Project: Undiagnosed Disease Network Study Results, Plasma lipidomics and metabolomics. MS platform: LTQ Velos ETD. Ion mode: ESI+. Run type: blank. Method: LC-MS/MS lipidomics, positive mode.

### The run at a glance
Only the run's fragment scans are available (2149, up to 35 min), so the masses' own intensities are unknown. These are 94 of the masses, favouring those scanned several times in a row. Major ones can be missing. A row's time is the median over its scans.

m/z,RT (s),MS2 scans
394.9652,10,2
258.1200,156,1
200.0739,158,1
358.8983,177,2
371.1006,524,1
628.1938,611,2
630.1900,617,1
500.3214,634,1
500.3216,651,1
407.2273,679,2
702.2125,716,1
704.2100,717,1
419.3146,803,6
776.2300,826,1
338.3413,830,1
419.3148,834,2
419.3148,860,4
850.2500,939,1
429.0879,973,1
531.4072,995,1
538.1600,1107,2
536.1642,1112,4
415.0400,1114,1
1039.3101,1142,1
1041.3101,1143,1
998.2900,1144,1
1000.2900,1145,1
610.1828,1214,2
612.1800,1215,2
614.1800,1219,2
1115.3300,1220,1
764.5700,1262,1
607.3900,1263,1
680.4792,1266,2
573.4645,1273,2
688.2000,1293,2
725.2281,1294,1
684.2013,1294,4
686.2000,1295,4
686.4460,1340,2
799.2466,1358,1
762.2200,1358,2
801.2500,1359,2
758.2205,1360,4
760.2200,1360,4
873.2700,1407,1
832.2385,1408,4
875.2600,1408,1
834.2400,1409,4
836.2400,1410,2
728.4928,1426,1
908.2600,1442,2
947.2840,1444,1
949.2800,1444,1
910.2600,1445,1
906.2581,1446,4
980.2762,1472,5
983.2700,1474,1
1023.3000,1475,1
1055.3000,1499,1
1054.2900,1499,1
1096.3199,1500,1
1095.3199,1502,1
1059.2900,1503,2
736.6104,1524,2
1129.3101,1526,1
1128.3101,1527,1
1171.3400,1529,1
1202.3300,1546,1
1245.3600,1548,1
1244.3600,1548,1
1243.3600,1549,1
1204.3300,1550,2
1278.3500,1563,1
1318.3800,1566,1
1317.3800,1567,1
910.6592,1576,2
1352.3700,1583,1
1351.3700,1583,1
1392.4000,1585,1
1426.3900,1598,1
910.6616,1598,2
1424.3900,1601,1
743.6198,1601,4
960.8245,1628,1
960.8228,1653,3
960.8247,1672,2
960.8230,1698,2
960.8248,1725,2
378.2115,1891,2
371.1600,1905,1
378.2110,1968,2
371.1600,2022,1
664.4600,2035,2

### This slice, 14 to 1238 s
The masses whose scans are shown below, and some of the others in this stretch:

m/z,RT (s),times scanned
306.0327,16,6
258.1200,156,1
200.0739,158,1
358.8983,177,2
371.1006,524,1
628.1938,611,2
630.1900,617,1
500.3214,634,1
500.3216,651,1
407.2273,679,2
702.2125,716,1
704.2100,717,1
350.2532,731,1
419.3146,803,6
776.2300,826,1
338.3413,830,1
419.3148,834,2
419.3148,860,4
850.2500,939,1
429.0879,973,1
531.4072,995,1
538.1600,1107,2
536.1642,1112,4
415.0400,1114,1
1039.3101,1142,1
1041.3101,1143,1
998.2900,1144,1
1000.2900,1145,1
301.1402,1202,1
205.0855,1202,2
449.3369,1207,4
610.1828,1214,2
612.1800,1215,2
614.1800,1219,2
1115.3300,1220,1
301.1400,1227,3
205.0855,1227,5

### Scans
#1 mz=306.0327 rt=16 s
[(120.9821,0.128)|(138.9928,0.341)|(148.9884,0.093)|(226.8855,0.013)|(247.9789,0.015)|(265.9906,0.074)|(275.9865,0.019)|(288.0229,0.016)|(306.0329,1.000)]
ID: Candidate ion formulas, none certain: C8H14NNaO8P+, score 0.15.

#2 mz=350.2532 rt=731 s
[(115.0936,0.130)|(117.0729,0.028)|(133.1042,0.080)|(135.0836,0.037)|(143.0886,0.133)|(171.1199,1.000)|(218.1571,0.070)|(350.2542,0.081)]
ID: Candidate ion formulas, none certain: C21H36NOS+, score 0.31.

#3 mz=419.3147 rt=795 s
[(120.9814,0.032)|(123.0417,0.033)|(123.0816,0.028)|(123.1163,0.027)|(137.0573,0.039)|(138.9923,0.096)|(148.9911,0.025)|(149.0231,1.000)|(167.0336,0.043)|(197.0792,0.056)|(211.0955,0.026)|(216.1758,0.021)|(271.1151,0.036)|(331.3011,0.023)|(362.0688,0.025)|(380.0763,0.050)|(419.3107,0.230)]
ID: Composition C26H43O4+; not identified further.
Possible structures for C26H42O4 [M+H]+ (probability):
- Diisononyl phthalate, CC(C)CCCCCCOC(=O)c1ccccc1C(=O)OCCCCCCC(C)C: 0.11
- Octyl decyl phthalate, CCCCCCCCCCOC(=O)c1ccccc1C(=O)OCCCCCCCC: 0.05
- Dinonyl phthalate, CCCCCCCCCOC(=O)c1ccccc1C(=O)OCCCCCCCCC: 0.05
- 1-O-heptyl 2-O-(9-methyldecyl) benzene-1,2-dicarboxylate, CCCCCCCOC(=O)c1ccccc1C(=O)OCCCCCCCCC(C)C: 0.03
- something else: 0.76

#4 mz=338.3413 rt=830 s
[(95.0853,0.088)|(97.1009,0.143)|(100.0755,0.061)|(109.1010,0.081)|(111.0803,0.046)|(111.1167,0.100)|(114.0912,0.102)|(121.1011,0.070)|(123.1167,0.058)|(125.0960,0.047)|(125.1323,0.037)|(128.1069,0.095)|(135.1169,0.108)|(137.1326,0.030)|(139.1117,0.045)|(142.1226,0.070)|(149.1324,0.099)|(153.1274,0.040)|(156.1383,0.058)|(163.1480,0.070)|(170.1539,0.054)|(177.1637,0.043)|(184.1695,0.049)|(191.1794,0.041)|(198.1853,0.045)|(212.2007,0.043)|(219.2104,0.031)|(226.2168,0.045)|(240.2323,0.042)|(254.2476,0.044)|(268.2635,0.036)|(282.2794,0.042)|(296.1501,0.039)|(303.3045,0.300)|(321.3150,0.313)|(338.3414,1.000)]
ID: Lipid FA 22:1 amide (C22H43NO, [M+H]+), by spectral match. (fatty acid amide)

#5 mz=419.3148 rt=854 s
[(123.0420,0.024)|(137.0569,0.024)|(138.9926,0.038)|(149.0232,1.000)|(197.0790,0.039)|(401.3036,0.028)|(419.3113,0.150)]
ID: Composition C26H43O4+; not identified further. Likely class: Benzene and substituted derivatives.
Possible structures for C26H42O4 [M+H]+ (probability):
- Diisononyl phthalate, CC(C)CCCCCCOC(=O)c1ccccc1C(=O)OCCCCCCC(C)C: 0.04
- Octyl decyl phthalate, CCCCCCCCCCOC(=O)c1ccccc1C(=O)OCCCCCCCC: 0.03
- 2-O-(5-methylhexyl) 1-O-undecyl benzene-1,2-dicarboxylate, CCCCCCCCCCCOC(=O)c1ccccc1C(=O)OCCCCC(C)C: 0.03
- something else: 0.90

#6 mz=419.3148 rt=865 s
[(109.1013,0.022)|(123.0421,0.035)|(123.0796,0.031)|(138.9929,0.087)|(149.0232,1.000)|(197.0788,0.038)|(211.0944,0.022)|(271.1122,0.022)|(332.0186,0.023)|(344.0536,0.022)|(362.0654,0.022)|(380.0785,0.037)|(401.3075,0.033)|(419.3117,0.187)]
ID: Composition C26H43O4+; not identified further. Likely class: Benzene and substituted derivatives.

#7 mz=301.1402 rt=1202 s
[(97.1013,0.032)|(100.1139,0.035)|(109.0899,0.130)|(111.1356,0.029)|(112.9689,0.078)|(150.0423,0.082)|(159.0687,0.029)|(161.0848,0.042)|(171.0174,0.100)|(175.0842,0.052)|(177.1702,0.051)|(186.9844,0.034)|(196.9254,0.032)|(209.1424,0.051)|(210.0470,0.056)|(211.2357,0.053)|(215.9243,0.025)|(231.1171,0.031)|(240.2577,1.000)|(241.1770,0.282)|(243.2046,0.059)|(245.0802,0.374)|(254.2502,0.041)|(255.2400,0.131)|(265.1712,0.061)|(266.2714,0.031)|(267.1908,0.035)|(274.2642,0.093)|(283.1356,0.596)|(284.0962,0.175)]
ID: Composition C16H22NaO4+; not identified further. This ion alone may not settle the call.

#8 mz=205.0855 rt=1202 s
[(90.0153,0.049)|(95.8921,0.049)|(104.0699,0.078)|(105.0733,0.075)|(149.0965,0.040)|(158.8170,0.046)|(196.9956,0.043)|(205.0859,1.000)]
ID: Tentative composition C12H13O3+. This scan alone may not settle the call.

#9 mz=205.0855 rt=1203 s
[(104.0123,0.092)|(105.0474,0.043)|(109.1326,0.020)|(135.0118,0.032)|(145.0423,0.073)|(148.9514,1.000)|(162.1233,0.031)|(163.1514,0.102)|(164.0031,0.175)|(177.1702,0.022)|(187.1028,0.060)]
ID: Tentative composition C12H13O3+. This scan alone may not settle the call. Much of the strong signal is not assigned to this ion.

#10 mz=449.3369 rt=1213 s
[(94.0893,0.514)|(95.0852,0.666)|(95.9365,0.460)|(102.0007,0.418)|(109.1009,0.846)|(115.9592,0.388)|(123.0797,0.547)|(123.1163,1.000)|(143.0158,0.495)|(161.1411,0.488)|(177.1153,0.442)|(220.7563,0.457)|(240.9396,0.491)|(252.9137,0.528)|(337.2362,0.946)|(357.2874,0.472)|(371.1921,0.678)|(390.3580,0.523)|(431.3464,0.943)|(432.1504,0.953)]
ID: Tentative composition C26H45N2O4+.

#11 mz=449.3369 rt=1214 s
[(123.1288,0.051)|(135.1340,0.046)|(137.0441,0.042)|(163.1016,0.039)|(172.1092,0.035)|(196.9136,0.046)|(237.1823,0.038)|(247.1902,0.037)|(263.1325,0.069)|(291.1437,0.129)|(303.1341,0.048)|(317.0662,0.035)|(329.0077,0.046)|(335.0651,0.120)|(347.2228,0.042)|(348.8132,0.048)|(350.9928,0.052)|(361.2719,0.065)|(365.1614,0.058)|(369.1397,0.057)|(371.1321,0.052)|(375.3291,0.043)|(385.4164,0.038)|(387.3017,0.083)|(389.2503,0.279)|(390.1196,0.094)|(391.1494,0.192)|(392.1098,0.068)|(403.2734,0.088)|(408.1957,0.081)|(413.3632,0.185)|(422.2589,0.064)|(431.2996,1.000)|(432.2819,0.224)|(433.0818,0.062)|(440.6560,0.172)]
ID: Tentative composition C26H45N2O4+.

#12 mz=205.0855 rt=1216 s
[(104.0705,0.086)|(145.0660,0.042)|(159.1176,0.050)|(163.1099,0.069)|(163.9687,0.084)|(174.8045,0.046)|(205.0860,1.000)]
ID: Tentative composition C12H13O3+. This scan alone may not settle the call.

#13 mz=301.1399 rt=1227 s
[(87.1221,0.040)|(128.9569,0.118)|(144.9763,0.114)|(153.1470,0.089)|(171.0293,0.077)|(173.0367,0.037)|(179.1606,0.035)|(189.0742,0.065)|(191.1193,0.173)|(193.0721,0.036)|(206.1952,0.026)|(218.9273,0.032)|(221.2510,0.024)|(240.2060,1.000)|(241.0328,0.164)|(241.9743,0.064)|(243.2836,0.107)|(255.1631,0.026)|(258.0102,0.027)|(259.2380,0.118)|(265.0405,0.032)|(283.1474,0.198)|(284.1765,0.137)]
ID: Composition C16H22NaO4+; not identified further. This ion alone may not settle the call. Much of the strong signal is not assigned to this ion.

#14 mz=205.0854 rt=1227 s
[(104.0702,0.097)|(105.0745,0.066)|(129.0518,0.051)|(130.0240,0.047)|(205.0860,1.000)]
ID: Tentative composition C12H13O3+. This scan alone may not settle the call.

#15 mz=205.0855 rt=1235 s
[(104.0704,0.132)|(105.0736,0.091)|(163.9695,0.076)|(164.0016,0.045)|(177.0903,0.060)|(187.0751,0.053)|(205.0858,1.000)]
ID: Neutral losses: H2O to 187.0751, CO to 177.0903. Tentative composition C12H13O3+. This scan alone may not settle the call.

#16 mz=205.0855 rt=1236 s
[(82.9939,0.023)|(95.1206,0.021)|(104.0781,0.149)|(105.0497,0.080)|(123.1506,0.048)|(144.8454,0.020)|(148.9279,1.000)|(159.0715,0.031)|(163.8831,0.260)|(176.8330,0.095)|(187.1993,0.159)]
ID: Tentative composition C12H13O3+. This scan alone may not settle the call. Much of the strong signal is not assigned to this ion.

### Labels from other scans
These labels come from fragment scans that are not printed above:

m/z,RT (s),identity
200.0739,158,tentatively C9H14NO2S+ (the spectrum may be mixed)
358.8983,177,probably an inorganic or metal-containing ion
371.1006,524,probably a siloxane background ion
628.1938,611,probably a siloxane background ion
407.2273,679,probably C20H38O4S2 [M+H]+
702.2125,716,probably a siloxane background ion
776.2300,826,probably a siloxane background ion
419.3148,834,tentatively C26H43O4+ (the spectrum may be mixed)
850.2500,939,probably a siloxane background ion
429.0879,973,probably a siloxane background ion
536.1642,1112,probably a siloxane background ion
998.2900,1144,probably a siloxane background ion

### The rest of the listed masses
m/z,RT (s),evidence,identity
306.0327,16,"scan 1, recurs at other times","not assigned (perhaps background, or a peak's tail)"
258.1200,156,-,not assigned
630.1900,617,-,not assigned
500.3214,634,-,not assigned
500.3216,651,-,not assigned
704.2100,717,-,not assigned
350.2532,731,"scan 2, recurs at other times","not assigned (perhaps background, or a peak's tail)"
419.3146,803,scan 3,C26H43O4+
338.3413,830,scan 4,"putatively FA 22:1 amide, C22H43NO [M+H]+, usually a lab contaminant"
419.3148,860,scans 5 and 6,C26H43O4+
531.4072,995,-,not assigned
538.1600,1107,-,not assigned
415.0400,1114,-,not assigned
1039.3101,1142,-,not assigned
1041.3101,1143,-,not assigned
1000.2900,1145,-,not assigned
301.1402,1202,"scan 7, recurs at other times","probably C16H22NaO4+ (perhaps background, or a peak's tail)"
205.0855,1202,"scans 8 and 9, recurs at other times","tentatively C12H13O3+ (perhaps background, or a peak's tail)"
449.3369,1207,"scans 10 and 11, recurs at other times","tentatively C26H45N2O4+ (perhaps background, or a peak's tail)"
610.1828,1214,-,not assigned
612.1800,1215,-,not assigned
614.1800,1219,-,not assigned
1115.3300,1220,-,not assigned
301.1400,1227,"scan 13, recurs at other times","probably C16H22NaO4+ (the spectrum may be mixed) (perhaps background, or a peak's tail)"
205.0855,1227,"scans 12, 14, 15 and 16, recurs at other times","tentatively C12H13O3+ (perhaps background, or a peak's tail)"